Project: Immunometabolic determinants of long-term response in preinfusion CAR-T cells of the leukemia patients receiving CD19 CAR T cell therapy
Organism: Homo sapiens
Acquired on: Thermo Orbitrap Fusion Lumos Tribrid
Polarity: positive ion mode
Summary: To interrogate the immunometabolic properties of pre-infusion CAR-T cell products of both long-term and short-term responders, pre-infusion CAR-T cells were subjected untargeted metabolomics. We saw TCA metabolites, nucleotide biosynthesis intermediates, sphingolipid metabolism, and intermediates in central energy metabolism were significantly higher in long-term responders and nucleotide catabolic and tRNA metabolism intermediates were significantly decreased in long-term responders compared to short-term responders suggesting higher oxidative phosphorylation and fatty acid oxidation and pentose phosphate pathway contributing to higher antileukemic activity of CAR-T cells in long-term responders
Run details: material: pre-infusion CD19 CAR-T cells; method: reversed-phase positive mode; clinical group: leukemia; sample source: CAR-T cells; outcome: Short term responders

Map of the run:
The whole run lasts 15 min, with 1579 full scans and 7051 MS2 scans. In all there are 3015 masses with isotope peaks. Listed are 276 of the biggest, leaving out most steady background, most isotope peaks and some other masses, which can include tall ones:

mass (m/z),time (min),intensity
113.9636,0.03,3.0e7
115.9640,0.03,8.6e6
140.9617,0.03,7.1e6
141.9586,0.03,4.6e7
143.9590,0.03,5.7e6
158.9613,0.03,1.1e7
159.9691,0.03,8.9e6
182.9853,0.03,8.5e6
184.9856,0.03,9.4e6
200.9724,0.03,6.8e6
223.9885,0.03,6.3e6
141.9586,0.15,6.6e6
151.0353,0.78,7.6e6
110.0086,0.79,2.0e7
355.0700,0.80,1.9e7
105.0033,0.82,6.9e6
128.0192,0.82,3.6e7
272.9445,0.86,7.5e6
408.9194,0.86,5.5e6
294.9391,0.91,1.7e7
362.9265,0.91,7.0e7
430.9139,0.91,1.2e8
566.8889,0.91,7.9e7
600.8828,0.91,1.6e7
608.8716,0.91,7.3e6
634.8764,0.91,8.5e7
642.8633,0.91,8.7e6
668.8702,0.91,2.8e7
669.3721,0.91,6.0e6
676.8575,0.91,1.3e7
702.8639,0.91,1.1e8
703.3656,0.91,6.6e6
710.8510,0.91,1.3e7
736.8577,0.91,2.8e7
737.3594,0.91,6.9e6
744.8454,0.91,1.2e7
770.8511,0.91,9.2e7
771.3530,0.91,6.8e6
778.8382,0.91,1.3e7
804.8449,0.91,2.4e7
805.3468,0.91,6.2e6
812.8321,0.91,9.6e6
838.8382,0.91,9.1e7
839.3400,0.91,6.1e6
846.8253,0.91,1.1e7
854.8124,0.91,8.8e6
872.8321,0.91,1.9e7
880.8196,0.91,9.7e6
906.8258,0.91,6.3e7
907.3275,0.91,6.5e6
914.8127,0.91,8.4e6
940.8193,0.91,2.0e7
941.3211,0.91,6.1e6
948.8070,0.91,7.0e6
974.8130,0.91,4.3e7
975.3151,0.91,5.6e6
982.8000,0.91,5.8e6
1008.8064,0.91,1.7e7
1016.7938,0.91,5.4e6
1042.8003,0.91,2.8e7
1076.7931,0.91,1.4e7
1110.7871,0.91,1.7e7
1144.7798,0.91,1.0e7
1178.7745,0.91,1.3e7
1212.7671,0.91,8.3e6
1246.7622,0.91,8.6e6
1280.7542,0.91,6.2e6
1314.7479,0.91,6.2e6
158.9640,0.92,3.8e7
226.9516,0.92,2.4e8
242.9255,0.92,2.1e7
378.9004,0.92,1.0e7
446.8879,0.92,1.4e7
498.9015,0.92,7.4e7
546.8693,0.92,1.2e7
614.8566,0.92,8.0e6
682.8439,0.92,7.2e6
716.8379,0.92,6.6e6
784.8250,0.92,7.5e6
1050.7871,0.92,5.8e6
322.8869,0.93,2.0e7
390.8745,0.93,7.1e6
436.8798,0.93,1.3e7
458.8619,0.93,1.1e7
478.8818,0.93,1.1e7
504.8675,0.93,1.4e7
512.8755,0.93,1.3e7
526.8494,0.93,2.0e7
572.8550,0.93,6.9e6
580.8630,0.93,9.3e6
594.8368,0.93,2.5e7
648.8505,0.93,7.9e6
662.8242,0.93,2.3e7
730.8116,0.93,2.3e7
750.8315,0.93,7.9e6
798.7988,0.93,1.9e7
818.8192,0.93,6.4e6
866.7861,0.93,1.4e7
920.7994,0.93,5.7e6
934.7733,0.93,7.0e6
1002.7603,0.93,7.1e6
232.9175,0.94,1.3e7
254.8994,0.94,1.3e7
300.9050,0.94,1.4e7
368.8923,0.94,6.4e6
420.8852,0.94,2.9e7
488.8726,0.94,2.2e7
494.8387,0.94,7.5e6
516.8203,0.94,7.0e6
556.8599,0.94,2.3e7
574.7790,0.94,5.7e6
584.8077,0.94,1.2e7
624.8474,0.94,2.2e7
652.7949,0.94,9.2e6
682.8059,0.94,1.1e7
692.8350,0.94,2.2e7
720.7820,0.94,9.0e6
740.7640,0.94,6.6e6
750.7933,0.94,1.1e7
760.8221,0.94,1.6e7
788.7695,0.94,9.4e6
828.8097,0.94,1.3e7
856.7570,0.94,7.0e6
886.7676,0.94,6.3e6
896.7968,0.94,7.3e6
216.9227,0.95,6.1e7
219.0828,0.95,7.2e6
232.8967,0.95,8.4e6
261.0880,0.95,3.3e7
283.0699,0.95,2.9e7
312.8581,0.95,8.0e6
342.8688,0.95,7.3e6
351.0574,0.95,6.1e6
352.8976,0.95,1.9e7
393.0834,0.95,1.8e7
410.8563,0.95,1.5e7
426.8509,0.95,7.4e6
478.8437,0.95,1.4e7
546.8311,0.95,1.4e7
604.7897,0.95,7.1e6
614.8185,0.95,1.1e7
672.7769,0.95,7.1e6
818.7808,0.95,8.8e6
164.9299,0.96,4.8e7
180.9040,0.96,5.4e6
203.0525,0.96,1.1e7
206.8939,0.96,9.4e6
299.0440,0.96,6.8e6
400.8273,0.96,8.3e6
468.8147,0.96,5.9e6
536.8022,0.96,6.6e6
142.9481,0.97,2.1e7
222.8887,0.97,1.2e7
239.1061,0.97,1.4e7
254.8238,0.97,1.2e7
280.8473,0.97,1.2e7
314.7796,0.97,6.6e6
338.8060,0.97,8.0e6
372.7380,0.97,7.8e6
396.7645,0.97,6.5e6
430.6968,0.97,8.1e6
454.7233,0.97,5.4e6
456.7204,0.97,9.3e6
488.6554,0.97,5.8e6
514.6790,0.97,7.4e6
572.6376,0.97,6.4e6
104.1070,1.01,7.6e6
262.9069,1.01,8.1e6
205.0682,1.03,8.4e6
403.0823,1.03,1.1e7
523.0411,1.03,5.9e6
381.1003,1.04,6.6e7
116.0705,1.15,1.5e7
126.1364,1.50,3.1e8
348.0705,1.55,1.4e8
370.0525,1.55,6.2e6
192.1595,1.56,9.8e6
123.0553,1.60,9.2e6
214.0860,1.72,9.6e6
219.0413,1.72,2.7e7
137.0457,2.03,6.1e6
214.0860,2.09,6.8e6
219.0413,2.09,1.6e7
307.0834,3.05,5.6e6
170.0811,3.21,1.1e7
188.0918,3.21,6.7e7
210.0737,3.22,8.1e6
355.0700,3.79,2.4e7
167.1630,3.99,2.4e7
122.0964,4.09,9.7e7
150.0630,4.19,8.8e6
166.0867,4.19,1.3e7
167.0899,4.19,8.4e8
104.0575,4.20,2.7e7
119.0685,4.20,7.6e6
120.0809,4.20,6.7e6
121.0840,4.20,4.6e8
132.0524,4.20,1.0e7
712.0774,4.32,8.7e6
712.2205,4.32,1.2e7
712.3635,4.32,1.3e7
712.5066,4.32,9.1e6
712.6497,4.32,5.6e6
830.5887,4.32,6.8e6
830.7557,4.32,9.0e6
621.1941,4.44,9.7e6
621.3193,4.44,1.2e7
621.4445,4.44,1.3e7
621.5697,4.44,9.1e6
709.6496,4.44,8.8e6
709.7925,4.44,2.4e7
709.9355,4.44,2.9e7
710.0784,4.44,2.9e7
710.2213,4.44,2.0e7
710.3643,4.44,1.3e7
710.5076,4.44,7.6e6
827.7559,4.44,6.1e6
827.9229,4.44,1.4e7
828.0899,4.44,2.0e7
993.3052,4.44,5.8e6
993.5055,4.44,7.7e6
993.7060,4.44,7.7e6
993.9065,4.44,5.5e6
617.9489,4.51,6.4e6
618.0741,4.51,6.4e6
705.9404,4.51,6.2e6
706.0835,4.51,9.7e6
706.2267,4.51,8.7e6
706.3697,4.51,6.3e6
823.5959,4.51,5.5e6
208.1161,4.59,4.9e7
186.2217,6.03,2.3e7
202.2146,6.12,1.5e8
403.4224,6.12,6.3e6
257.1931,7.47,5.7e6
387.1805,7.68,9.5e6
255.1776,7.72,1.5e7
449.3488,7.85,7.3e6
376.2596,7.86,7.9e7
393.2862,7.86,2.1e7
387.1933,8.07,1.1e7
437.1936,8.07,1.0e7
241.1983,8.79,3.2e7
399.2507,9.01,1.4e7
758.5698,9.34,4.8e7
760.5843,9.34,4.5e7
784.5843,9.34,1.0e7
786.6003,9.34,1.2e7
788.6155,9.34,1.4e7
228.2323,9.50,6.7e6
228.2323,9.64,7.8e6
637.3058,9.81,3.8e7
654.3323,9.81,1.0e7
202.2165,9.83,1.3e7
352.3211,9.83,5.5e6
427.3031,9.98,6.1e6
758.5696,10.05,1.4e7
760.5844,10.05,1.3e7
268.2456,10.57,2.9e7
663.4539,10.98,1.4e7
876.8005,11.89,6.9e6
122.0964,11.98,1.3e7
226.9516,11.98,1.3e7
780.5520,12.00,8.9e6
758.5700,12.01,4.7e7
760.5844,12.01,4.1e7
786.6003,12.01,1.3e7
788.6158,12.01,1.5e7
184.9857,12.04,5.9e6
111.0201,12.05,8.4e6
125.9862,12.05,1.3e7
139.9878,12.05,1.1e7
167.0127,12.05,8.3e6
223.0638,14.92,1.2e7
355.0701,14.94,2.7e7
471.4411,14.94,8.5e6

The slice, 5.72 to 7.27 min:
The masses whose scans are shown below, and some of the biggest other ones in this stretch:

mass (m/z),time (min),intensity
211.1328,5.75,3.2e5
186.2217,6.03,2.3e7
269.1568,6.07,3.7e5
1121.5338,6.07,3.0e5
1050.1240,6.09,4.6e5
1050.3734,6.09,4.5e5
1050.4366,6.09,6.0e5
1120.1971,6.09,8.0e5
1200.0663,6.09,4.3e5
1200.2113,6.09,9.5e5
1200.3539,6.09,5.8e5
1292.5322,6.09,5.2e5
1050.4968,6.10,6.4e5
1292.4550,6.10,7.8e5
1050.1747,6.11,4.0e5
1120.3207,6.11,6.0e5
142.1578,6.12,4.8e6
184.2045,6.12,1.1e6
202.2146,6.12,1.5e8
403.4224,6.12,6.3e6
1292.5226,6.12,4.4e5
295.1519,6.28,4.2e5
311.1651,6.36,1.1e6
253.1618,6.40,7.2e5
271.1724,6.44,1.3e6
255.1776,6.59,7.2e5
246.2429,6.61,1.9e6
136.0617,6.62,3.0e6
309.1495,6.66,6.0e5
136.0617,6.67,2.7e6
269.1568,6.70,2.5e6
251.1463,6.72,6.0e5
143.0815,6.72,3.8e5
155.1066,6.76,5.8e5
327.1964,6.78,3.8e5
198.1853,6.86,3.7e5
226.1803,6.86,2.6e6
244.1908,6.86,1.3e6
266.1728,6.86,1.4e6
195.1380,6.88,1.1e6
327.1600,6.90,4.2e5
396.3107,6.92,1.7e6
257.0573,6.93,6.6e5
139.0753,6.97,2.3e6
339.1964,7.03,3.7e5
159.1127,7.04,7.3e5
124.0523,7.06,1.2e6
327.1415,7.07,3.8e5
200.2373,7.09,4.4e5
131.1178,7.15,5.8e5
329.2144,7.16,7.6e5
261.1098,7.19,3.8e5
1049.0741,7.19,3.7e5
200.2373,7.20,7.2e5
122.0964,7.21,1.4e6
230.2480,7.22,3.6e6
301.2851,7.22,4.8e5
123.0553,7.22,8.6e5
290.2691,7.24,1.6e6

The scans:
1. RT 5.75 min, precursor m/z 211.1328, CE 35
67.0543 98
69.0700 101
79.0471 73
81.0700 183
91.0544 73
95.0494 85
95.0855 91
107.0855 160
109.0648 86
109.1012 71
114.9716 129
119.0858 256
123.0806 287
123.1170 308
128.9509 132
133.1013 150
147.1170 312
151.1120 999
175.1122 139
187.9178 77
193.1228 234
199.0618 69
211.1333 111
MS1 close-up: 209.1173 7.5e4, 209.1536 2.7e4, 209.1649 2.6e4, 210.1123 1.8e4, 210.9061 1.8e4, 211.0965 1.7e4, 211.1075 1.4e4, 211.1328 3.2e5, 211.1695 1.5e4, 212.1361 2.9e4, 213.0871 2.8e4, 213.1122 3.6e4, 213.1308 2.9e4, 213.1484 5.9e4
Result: Likely formula C12H18O3 ([M+H]+, ion C12H19O3+).
Peaks:
- 211.1333: precursor
- 193.1228: C12H17O2+ loss of H2O
- 175.1122: C12H15O+ loss of 2 H2O
- 151.1120: C10H15O+ loss of C2H4O2
- 147.1170: C11H15+ loss of CH2O2 + H2O
- 133.1013: C10H13+ loss of C2H6O3
- 123.1170: C9H15+ loss of C3H4O3
- 123.0806: C8H11O+ loss of C4H8O2
- 119.0858: C9H11+ loss of C3H8O3
- 109.1012: C8H13+ loss of C4H6O3
- 109.0648: C7H9O+ loss of C5H10O2
- 107.0855: C8H11+ loss of C4H8O3
- 95.0855: C7H11+ loss of C5H8O3
- 95.0494: C6H7O+ loss of C6H12O2
- 91.0544: C7H7+ loss of C5H12O3
- 81.0700: C6H9+ loss of C6H10O3
- 69.0700: C5H9+ loss of C7H10O3
- 67.0543: C5H7+ loss of C7H12O3

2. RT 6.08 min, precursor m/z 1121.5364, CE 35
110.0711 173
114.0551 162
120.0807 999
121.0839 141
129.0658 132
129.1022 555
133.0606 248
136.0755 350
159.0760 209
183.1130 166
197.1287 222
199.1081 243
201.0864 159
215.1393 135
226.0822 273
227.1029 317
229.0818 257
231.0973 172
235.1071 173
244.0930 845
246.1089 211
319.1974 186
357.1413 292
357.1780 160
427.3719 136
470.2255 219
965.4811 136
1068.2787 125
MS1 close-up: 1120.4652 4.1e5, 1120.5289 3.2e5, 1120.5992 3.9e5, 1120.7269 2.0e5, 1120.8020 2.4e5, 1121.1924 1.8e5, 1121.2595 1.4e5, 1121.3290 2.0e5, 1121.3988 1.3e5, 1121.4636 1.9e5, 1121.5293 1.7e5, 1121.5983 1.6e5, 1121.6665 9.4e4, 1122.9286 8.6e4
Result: Fragments with one fitting formula: 159.0760 C6H11N2O3+, 136.0755 C8H10NO+, 129.1022 C6H13N2O+, 129.0658 C5H9N2O2+, 120.0807 C8H10N+, 114.0551 C5H8NO2+, 110.0711 C5H8N3+. Commonly read as 136.0755 (tyrosine immonium), 120.0807 (phenylalanine immonium), 110.0711 (histidine immonium), though other structures fit. The spectrum may be mixed.

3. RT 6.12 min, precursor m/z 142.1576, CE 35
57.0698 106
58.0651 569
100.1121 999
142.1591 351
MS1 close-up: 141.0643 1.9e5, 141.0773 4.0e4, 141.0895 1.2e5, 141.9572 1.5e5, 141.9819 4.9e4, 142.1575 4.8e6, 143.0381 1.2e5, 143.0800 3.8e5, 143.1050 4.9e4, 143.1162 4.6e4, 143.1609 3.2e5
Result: The ion is C9H20N+.
Peaks:
- 142.1591: precursor
- 100.1121: C6H14N+ loss of C3H6
- 58.0651: C3H8N+ loss of C6H12
- 57.0698: C4H9+ loss of C5H11N

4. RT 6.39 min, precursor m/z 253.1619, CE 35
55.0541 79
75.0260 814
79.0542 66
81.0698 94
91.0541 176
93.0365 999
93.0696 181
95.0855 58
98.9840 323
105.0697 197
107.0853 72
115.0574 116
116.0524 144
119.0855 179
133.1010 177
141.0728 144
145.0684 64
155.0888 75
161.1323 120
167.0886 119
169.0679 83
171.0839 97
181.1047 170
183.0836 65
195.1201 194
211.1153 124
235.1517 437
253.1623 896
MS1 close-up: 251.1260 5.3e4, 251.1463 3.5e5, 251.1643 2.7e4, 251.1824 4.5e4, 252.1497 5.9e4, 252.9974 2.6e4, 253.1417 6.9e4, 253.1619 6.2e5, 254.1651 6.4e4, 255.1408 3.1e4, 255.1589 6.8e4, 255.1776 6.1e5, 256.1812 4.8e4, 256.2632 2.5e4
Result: Level 4: C15H25OS+.
Peaks:
- 253.1623: precursor
- 235.1517: C15H23S+ loss of H2O
- 211.1153: C12H19OS+ loss of C3H6
- 195.1201: C12H19S+ loss of C3H6O
- 183.0836: C10H15OS+ loss of C5H10
- 181.1047: C11H17S+ loss of C4H8O
- 171.0839: C9H15OS+ loss of C6H10
- 169.0679: C9H13OS+ loss of C6H12
- 167.0886: C10H15S+ loss of C5H10O
- 161.1323: C12H17+ loss of C3H8OS
- 155.0888: C9H15S+ loss of C6H10O
- 145.0684: C7H13OS+ loss of C8H12
- 141.0728: C8H13S+ loss of C7H12O
- 133.1010: C10H13+ loss of C5H12OS
- 119.0855: C9H11+ loss of C6H14OS
- 115.0574: C6H11S+ loss of C9H14O
- 107.0853: C8H11+ loss of C7H14OS
- 105.0697: C8H9+ loss of C7H16OS
- 95.0855: C7H11+ loss of C8H14OS
- 93.0696: C7H9+ loss of C8H16OS
- 93.0365: C3H9OS+ loss of C12H16
- 91.0541: C7H7+ loss of C8H18OS
- 81.0698: C6H9+ loss of C9H16OS
- 79.0542: C6H7+ loss of C9H18OS
- 75.0260: C3H7S+ loss of C12H18O
- 55.0541: C4H7+ loss of C11H18OS

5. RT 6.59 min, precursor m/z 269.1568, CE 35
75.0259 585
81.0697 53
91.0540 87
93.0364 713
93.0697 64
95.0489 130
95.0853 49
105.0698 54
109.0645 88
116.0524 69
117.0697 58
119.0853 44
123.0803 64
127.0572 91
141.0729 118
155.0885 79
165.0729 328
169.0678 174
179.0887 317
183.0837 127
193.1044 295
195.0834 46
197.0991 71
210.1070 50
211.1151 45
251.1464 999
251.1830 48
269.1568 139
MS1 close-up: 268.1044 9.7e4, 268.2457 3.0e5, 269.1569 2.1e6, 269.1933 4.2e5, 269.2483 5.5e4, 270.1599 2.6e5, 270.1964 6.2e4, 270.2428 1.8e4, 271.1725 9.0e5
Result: The ion is best explained as C15H25O2S+.
Peaks:
- 269.1568: precursor
- 251.1464: C15H23OS+ loss of H2O
- 211.1151: C12H19OS+ loss of C3H6O
- 197.0991: C11H17OS+ loss of C4H8O
- 195.0834: C11H15OS+ loss of C4H10O
- 193.1044: C12H17S+ loss of C3H8O2
- 183.0837: C10H15OS+ loss of C5H10O
- 179.0887: C11H15S+ loss of C4H10O2
- 169.0678: C9H13OS+ loss of C6H12O
- 165.0729: C10H13S+ loss of C5H12O2
- 155.0885: C9H15S+ loss of C6H10O2
- 141.0729: C8H13S+ loss of C7H12O2
- 127.0572: C7H11S+ loss of C8H14O2
- 123.0803: C8H11O+ loss of C7H14OS
- 119.0853: C9H11+ loss of C6H14O2S
- 117.0697: C9H9+
- 109.0645: C7H9O+ loss of C8H16OS
- 105.0698: C8H9+ loss of C7H16O2S
- 95.0853: C7H11+ loss of C8H14O2S
- 95.0489: C6H7O+ loss of C9H18OS
- 93.0697: C7H9+ loss of C8H16O2S
- 93.0364: C3H9OS+ loss of C12H16O
- 91.0540: C7H7+ loss of C8H18O2S
- 81.0697: C6H9+ loss of C9H16O2S
- 75.0259: C3H7S+ loss of C12H18O2

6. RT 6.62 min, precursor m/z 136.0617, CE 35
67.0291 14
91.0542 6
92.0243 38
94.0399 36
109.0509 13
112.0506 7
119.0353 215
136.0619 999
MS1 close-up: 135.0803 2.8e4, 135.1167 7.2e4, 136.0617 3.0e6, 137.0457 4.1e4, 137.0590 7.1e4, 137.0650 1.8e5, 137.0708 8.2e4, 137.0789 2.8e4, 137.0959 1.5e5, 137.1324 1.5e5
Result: [M+H]+, C5H5N5, Nc1ncnc2[nH]cnc12, Adenine [level 2].
Peaks:
- 136.0619: precursor
- 119.0353: C5H3N4+ loss of NH3
- 109.0509: C4H5N4+ loss of HCN
- 94.0399: C4H4N3+ loss of CH2N2
- 92.0243: C4H2N3+ loss of CH4N2
- 67.0291: C3H3N2+ loss of C2H3N3

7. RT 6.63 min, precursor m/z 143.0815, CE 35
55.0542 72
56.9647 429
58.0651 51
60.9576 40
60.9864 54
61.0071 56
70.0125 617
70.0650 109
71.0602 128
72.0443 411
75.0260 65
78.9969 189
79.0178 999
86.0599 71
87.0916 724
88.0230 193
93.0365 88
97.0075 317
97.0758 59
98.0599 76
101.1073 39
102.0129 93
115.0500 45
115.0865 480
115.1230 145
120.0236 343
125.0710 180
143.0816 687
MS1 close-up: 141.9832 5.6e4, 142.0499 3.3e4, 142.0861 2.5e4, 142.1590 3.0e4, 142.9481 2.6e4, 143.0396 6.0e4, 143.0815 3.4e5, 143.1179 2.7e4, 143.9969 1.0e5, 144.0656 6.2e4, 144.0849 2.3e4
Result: The ion is C6H11N2O2+.
Peaks:
- 143.0816: precursor
- 125.0710: C6H9N2O+ loss of H2O
- 115.0865: C5H11N2O+ loss of CO
- 115.0500: C4H7N2O2+ loss of C2H4
- 98.0599: C5H8NO+ loss of CH3NO
- 97.0758: C5H9N2+ loss of CH2O2
- 87.0916: C4H11N2+ loss of C2O2
- 86.0599: C4H8NO+ loss of C2H3NO
- 79.0178: C5H3O+
- 72.0443: C3H6NO+ loss of C3H5NO
- 71.0602: C3H7N2+ loss of C3H4O2
- 70.0650: C4H8N+ loss of C2H3NO2
- 58.0651: C3H8N+ loss of C3H3NO2
- 55.0542: C4H7+ loss of C2H4N2O2
Ranked candidates for C6H10N2O2 [M+H]+:
- piperazine-1,4-dicarbaldehyde, O=CN1CCN(C=O)CC1, p=20%
- Cyclo(-Ala-Ala), CC1NC(=O)C(C)NC1=O, p=13%
- 2-methyl-3-oxopiperazine-1-carbaldehyde, CC1C(=O)NCCN1C=O, p=7%
- other, p=60%

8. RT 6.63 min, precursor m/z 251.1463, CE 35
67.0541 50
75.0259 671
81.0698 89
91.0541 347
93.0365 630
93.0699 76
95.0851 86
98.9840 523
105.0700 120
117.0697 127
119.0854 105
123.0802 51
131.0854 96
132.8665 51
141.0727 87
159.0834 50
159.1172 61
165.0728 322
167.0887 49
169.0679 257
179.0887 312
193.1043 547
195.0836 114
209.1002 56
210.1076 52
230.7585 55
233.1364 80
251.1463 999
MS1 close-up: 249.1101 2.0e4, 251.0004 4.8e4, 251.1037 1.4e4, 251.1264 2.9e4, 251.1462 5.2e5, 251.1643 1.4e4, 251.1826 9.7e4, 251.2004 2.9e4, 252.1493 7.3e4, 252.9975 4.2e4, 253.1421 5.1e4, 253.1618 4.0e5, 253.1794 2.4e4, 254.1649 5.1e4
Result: Comes out with scan 5, whose fragments include this mass, so it may be a piece formed before the scan. Without that clue: The ion is best explained as C15H23OS+.
Peaks:
- 251.1463: precursor
- 233.1364: C15H21S+ loss of H2O
- 209.1002: C12H17OS+ loss of C3H6
- 195.0836: C11H15OS+ loss of C4H8
- 193.1043: C12H17S+ loss of C3H6O
- 179.0887: C11H15S+ loss of C4H8O
- 169.0679: C9H13OS+ loss of C6H10
- 167.0887: C10H15S+ loss of C5H8O
- 165.0728: C10H13S+ loss of C5H10O
- 159.1172: C12H15+ loss of C3H8OS
- 159.0834: C8H15OS+ loss of C7H8
- 141.0727: C8H13S+ loss of C7H10O
- 131.0854: C10H11+ loss of C5H12OS
- 123.0802: C8H11O+ loss of C7H12S
- 119.0854: C9H11+ loss of C6H12OS
- 117.0697: C9H9+ loss of C6H14OS
- 105.0700: C8H9+ loss of C7H14OS
- 95.0851: C7H11+ loss of C8H12OS
- 93.0699: C7H9+ loss of C8H14OS
- 93.0365: C3H9OS+ loss of C12H14
- 91.0541: C7H7+ loss of C8H16OS
- 81.0698: C6H9+ loss of C9H14OS
- 75.0259: C3H7S+ loss of C12H16O
- 67.0541: C5H7+ loss of C10H16OS

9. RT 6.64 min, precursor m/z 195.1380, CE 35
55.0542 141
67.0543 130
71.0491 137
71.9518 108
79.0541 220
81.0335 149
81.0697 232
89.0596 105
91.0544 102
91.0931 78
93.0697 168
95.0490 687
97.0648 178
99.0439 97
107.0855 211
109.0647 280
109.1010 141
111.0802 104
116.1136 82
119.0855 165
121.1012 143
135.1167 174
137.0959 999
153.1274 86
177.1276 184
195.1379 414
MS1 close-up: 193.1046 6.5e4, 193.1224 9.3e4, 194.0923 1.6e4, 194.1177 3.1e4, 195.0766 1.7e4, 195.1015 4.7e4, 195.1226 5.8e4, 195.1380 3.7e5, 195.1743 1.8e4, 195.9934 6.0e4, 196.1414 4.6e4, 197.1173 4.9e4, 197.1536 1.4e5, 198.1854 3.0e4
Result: Likely formula C12H18O2 ([M+H]+, ion C12H19O2+).
Peaks:
- 195.1379: precursor
- 177.1276: C12H17O+ loss of H2O
- 153.1274: C10H17O+ loss of C2H2O
- 137.0959: C9H13O+ loss of C3H6O
- 135.1167: C10H15+ loss of C2H4O2
- 121.1012: C9H13+ loss of C3H6O2
- 119.0855: C9H11+ loss of C3H8O2
- 111.0802: C7H11O+ loss of C5H8O
- 109.1010: C8H13+ loss of C4H6O2
- 109.0647: C7H9O+ loss of C5H10O
- 107.0855: C8H11+ loss of C4H8O2
- 99.0439: C5H7O2+ loss of C7H12
- 97.0648: C6H9O+ loss of C6H10O
- 95.0490: C6H7O+ loss of C6H12O
- 93.0697: C7H9+ loss of C5H10O2
- 91.0544: C7H7+ loss of C5H12O2
- 81.0697: C6H9+ loss of C6H10O2
- 81.0335: C5H5O+ loss of C7H14O
- 79.0541: C6H7+ loss of C6H12O2
- 71.0491: C4H7O+ loss of C8H12O
- 67.0543: C5H7+ loss of C7H12O2
- 55.0542: C4H7+ loss of C8H12O2
Ranked candidates for C12H18O2 [M+H]+:
- 4-(5-butylfuran-2-yl)butan-2-one, CCCCc1ccc(CCC(C)=O)o1, p=10%
- other, p=90%

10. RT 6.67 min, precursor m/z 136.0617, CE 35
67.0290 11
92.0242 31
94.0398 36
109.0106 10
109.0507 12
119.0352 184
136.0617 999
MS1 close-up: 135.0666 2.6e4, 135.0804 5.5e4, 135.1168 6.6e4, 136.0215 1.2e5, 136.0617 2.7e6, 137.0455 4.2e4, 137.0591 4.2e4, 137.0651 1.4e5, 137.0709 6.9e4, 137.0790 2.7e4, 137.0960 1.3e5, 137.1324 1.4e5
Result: [M+H]+ of Adenine (C5H5N5); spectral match. Nc1ncnc2[nH]cnc12 Regioisomers cannot be ruled out by MS2.
Peaks:
- 136.0617: precursor
- 119.0352: C5H3N4+ loss of NH3
- 109.0507: C4H5N4+ loss of HCN
- 94.0398: C4H4N3+ loss of CH2N2
- 92.0242: C4H2N3+ loss of CH4N2
- 67.0290: C3H3N2+ loss of C2H3N3

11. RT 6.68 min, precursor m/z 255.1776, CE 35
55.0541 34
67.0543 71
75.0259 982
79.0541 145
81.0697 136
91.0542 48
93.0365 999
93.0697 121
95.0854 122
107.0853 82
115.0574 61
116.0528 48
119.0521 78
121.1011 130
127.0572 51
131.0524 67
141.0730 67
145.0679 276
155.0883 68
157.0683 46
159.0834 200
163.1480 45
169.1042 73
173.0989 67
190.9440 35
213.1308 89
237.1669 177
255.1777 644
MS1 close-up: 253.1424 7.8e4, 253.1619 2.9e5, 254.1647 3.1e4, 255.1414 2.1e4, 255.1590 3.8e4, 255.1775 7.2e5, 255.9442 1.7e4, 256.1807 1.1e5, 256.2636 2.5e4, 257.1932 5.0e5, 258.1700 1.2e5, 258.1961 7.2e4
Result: The ion is best explained as C15H27OS+.
Peaks:
- 255.1777: precursor
- 237.1669: C15H25S+ loss of H2O
- 213.1308: C12H21OS+ loss of C3H6
- 173.0989: C9H17OS+ loss of C6H10
- 169.1042: C10H17S+ loss of C5H10O
- 163.1480: C12H19+ loss of C3H8OS
- 159.0834: C8H15OS+ loss of C7H12
- 157.0683: C8H13OS+ loss of C7H14
- 155.0883: C9H15S+ loss of C6H12O
- 145.0679: C7H13OS+ loss of C8H14
- 141.0730: C8H13S+ loss of C7H14O
- 131.0524: C6H11OS+ loss of C9H16
- 127.0572: C7H11S+ loss of C8H16O
- 121.1011: C9H13+ loss of C6H14OS
- 119.0521: C5H11OS+ loss of C10H16
- 115.0574: C6H11S+ loss of C9H16O
- 107.0853: C8H11+ loss of C7H16OS
- 95.0854: C7H11+ loss of C8H16OS
- 93.0697: C7H9+ loss of C8H18OS
- 93.0365: C3H9OS+ loss of C12H18
- 91.0542: C7H7+
- 81.0697: C6H9+ loss of C9H18OS
- 79.0541: C6H7+ loss of C9H20OS
- 75.0259: C3H7S+ loss of C12H20O
- 67.0543: C5H7+ loss of C10H20OS

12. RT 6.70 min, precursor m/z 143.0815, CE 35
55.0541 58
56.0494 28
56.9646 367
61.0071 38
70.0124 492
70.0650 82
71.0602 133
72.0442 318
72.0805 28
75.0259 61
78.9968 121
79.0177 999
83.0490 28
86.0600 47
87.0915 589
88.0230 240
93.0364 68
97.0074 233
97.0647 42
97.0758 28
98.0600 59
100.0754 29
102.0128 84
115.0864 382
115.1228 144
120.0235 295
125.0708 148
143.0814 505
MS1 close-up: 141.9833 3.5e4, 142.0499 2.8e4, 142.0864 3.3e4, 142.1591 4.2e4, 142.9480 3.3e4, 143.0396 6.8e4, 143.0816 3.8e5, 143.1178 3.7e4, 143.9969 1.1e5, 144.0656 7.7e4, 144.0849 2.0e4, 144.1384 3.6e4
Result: The ion is C6H11N2O2+.
Peaks:
- 143.0814: precursor
- 125.0708: C6H9N2O+ loss of H2O
- 115.0864: C5H11N2O+ loss of CO
- 98.0600: C5H8NO+ loss of CH3NO
- 87.0915: C4H11N2+ loss of C2O2
- 86.0600: C4H8NO+ loss of C2H3NO
- 79.0177: C5H3O+
- 72.0442: C3H6NO+ loss of C3H5NO
- 71.0602: C3H7N2+ loss of C3H4O2
- 70.0650: C4H8N+ loss of C2H3NO2
- 55.0541: C4H7+ loss of C2H4N2O2
Ranked candidates for C6H10N2O2 [M+H]+:
- piperazine-1,4-dicarbaldehyde, O=CN1CCN(C=O)CC1, p=35%
- 2-methyl-3-oxopiperazine-1-carbaldehyde, CC1C(=O)NCCN1C=O, p=12%
- Cyclo(-Ala-Ala), CC1NC(=O)C(C)NC1=O, p=6%
- other, p=47%

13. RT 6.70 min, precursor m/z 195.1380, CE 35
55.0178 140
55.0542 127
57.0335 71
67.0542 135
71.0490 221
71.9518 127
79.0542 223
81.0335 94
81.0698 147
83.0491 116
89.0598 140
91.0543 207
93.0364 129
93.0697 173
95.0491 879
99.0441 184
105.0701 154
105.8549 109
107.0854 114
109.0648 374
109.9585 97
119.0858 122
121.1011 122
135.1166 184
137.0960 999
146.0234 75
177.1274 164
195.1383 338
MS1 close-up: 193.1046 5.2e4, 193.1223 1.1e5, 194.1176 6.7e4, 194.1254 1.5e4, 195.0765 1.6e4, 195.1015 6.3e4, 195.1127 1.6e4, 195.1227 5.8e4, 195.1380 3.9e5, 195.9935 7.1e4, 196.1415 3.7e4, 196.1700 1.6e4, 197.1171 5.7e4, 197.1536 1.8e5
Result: The ion is C12H19O2+.
Peaks:
- 195.1383: precursor
- 177.1274: C12H17O+ loss of H2O
- 137.0960: C9H13O+ loss of C3H6O
- 135.1166: C10H15+ loss of C2H4O2
- 121.1011: C9H13+ loss of C3H6O2
- 119.0858: C9H11+ loss of C3H8O2
- 109.0648: C7H9O+ loss of C5H10O
- 107.0854: C8H11+ loss of C4H8O2
- 105.0701: C8H9+ loss of C4H10O2
- 99.0441: C5H7O2+ loss of C7H12
- 95.0491: C6H7O+ loss of C6H12O
- 93.0697: C7H9+ loss of C5H10O2
- 91.0543: C7H7+ loss of C5H12O2
- 83.0491: C5H7O+ loss of C7H12O
- 81.0698: C6H9+ loss of C6H10O2
- 81.0335: C5H5O+ loss of C7H14O
- 79.0542: C6H7+ loss of C6H12O2
- 71.0490: C4H7O+ loss of C8H12O
- 67.0542: C5H7+ loss of C7H12O2
- 57.0335: C3H5O+ loss of C9H14O
- 55.0542: C4H7+ loss of C8H12O2
- 55.0178: C3H3O+ loss of C9H16O

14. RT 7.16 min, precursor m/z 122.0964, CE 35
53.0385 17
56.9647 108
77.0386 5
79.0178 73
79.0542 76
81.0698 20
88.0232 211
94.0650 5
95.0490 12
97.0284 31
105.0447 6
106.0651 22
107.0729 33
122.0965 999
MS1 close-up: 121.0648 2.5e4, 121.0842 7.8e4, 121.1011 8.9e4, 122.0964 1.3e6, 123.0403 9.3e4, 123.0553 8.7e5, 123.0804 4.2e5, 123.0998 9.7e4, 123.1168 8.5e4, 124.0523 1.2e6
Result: Likely formula C8H11N ([M+H]+, ion C8H12N+).

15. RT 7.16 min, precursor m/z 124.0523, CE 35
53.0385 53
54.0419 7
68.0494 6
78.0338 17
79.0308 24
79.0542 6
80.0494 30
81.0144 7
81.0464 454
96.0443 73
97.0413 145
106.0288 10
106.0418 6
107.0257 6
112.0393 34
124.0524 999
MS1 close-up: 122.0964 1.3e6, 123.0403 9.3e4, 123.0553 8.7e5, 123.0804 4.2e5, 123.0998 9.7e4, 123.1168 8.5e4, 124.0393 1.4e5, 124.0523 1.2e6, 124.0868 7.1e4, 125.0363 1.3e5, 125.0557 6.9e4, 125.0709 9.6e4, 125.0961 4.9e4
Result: Precursor loses HCN to 97.0413, HNCO to 81.0464. Fragments with one fitting formula: 96.0443 C5H6NO+, 80.0494 C5H6N+, 53.0385 C4H5+. Candidate ion formulas, none certain: C3H11NO2P+, score 0.09.

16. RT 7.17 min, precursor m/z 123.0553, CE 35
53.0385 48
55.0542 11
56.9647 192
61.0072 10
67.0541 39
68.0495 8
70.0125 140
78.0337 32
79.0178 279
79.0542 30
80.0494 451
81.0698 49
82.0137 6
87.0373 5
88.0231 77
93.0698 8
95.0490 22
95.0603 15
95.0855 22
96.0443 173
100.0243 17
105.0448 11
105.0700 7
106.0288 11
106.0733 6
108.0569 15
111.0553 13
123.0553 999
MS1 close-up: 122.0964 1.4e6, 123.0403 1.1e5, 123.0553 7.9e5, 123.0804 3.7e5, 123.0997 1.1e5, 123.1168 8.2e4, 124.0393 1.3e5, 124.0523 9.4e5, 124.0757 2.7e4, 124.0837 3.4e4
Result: [M+H]+ of C6H6N2O, probably Nicotinamide, NC(=O)c1cccnc1.
Peaks:
- 123.0553: precursor
- 96.0443: C5H6NO+ loss of HCN
- 80.0494: C5H6N+ loss of HNCO
- 79.0178: C5H3O+ loss of CH4N2
- 78.0337: C5H4N+ loss of CH3NO
- 67.0541: C5H7+ loss of CN2O
- 53.0385: C4H5+ loss of C2H2N2O
Ranked candidates for C6H6N2O [M+H]+:
- Nicotinamide, NC(=O)c1cccnc1, p=87%
- other, p=13%

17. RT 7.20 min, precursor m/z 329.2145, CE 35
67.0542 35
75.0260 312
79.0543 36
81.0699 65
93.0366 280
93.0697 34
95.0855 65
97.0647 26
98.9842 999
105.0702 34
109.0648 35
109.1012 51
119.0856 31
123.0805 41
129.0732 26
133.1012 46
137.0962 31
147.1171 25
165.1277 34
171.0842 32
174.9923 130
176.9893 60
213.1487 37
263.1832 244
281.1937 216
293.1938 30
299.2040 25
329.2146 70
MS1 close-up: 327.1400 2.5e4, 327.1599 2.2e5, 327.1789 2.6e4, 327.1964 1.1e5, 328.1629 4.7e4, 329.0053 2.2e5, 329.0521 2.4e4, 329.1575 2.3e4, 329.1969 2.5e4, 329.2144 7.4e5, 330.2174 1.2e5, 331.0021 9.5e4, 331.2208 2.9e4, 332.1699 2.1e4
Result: Ion formula probably C18H33O3S+. The call may need more than this one scan. Some main peaks are unassigned, so the spectrum may be mixed.

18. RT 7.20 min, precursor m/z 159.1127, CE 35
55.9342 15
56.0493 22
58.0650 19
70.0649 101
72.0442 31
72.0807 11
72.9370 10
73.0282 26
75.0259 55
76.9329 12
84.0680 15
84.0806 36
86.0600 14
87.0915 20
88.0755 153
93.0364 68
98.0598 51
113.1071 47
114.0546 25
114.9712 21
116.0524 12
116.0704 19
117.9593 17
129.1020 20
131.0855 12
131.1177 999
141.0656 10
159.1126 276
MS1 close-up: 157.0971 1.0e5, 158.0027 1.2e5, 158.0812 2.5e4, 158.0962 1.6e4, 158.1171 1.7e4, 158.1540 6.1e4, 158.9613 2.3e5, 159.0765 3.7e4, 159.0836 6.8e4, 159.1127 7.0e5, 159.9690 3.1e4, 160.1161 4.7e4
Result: [M+H]+ of C7H14N2O2, probably 4-(2-hydroxyethyl)piperazine-1-carbaldehyde, O=CN1CCN(CCO)CC1.
Peaks:
- 159.1126: precursor
- 131.1177: C6H15N2O+ loss of CO
- 113.1071: C6H13N2+ loss of CH2O2
- 98.0598: C5H8NO+ loss of C2H7NO
- 88.0755: C4H10NO+ loss of C3H5NO
- 70.0649: C4H8N+ loss of C3H7NO2
Ranked candidates for C7H14N2O2 [M+H]+:
- 4-(2-hydroxyethyl)piperazine-1-carbaldehyde, O=CN1CCN(CCO)CC1, p=73%
- 1-(2-hydroxyethyl)-3-methylpiperazin-2-one, CC1NCCN(CCO)C1=O, p=3%
- other, p=24%

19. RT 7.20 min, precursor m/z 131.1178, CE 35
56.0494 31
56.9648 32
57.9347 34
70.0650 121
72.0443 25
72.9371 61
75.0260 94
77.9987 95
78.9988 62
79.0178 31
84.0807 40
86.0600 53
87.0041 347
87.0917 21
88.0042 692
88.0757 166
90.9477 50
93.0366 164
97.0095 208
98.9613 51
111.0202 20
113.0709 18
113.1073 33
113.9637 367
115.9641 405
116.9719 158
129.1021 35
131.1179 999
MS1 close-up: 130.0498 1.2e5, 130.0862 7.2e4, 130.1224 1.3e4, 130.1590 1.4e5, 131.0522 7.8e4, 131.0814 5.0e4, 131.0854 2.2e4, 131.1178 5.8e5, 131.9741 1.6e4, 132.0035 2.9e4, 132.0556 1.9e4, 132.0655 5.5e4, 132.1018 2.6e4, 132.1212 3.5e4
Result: Ion formula probably C6H15N2O+. Possibly formed in the source. Some main peaks are unassigned, so the spectrum may be mixed.

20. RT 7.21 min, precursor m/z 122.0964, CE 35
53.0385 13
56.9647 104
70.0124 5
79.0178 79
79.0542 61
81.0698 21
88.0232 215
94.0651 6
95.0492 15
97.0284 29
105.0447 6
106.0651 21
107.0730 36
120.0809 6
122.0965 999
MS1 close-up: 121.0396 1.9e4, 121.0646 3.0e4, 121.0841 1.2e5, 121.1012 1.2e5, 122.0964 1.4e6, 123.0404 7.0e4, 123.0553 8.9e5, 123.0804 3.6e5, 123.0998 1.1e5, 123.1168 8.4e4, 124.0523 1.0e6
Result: Likely formula C8H11N ([M+H]+, ion C8H12N+).

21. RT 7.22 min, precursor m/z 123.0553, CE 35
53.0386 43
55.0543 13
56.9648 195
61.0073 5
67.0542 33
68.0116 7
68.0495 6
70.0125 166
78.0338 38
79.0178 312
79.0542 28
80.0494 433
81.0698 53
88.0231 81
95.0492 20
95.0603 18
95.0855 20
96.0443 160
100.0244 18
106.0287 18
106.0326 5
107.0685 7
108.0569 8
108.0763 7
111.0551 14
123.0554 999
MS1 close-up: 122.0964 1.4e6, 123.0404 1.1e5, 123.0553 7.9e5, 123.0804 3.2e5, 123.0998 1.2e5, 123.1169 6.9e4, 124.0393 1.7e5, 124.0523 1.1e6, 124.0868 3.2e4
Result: [M+H]+ of C6H6N2O, probably Nicotinamide, NC(=O)c1cccnc1.
Peaks:
- 123.0554: precursor
- 106.0287: C6H4NO+ loss of NH3
- 96.0443: C5H6NO+ loss of HCN
- 95.0603: C5H7N2+ loss of CO
- 80.0494: C5H6N+ loss of HNCO
- 79.0178: C5H3O+ loss of CH4N2
- 78.0338: C5H4N+ loss of CH3NO
- 67.0542: C5H7+ loss of CN2O
- 53.0386: C4H5+ loss of C2H2N2O
Ranked candidates for C6H6N2O [M+H]+:
- Nicotinamide, NC(=O)c1cccnc1, p=87%
- other, p=13%

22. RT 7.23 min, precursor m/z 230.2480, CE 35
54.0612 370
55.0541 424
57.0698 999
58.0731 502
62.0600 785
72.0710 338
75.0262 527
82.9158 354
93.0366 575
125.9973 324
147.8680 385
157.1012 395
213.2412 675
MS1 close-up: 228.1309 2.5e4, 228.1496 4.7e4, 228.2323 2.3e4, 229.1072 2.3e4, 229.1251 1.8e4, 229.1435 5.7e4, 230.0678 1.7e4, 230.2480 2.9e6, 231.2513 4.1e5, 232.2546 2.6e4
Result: Ion formula probably C14H32NO+. Some main peaks are unassigned, so the spectrum may be mixed.

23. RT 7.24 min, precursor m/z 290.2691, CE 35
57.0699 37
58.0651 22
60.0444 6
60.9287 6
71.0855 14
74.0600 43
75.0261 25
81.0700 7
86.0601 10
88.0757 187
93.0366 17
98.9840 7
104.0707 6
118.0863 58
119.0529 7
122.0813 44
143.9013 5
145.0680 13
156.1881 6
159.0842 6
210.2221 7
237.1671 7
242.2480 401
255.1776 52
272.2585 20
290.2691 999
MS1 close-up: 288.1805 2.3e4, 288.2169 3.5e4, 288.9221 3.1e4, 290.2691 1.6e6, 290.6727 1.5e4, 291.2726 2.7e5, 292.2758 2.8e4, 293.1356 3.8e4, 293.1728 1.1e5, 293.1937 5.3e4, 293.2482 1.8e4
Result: Ion formula probably C16H36NO3+.
Peaks:
- 290.2691: precursor
- 272.2585: C16H34NO2+ loss of H2O
- 242.2480: C15H32NO+ loss of CH4O2
- 122.0813: C4H12NO3+ loss of C12H24
- 118.0863: C5H12NO2+ loss of C11H24O
- 88.0757: C4H10NO+
- 74.0600: C3H8NO+
- 58.0651: C3H8N+
- 57.0699: C4H9+

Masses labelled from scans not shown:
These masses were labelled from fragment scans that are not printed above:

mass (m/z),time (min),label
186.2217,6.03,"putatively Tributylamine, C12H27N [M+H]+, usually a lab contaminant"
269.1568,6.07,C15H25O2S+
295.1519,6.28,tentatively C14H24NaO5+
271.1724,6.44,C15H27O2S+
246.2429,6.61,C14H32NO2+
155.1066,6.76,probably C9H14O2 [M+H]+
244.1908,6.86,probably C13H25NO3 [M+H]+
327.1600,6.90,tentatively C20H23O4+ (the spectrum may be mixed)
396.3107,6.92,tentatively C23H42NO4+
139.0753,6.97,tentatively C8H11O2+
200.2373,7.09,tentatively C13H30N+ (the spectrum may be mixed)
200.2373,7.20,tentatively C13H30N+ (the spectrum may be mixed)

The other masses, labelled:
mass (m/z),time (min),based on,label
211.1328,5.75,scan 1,probably C12H18O3 [M+H]+
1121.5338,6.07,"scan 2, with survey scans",probably an isotope peak of 1121.1968
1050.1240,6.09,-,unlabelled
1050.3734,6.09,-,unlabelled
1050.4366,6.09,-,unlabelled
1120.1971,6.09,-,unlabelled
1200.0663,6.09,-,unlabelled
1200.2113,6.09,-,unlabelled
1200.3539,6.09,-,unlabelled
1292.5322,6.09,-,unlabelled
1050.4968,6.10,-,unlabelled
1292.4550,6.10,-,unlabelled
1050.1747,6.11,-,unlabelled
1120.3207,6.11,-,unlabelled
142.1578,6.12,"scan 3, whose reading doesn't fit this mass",unlabelled
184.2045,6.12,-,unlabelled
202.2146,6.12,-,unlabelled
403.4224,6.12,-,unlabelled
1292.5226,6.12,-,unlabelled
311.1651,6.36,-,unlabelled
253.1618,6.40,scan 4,C15H25OS+
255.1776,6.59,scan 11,C15H27OS+
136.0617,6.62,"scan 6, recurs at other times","putatively Adenine, C5H5N5 [M+H]+ (perhaps background, or a peak's tail)"
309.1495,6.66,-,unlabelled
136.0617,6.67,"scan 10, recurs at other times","putatively Adenine, C5H5N5 [M+H]+ (perhaps background, or a peak's tail)"
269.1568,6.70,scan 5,C15H25O2S+
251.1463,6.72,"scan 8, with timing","C15H23OS+, probably an in-source fragment of the molecule that gives 269.1568 (C15H25O2S+)"
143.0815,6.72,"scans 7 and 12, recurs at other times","C6H11N2O2+ (perhaps background, or a peak's tail)"
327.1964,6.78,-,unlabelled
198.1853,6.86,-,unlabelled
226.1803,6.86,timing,probably [M+H-H2O]+ of the molecule that gives 244.1908 (C13H25NO3)
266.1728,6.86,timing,probably [M+Na]+ of the molecule that gives 244.1908 (C13H25NO3)
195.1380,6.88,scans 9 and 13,probably C12H18O2 [M+H]+
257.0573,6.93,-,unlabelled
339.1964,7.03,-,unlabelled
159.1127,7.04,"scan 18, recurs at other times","likely 4-(2-hydroxyethyl)piperazine-1-carbaldehyde, C7H14N2O2 [M+H]+, usually a lab contaminant (perhaps background, or a peak's tail)"
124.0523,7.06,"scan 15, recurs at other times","unlabelled (perhaps background, or a peak's tail)"
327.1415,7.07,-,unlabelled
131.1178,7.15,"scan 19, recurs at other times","tentatively C6H15N2O+ (the spectrum may be mixed) (perhaps background, or a peak's tail)"
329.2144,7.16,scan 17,tentatively C18H33O3S+ (the spectrum may be mixed)
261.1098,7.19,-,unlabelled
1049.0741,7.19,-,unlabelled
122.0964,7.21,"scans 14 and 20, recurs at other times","probably C8H11N [M+H]+ (perhaps background, or a peak's tail)"
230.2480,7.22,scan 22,tentatively C14H32NO+ (the spectrum may be mixed)
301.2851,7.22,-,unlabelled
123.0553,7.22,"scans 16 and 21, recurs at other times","likely Nicotinamide, C6H6N2O [M+H]+ (perhaps background, or a peak's tail)"
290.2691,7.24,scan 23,tentatively C16H36NO3+

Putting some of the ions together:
- At 6.86 min, 3 masses probably come from one molecule, C13H25NO3: 244.1908 [M+H]+, 266.1728 [M+Na]+ and 226.1803 [M+H-H2O]+.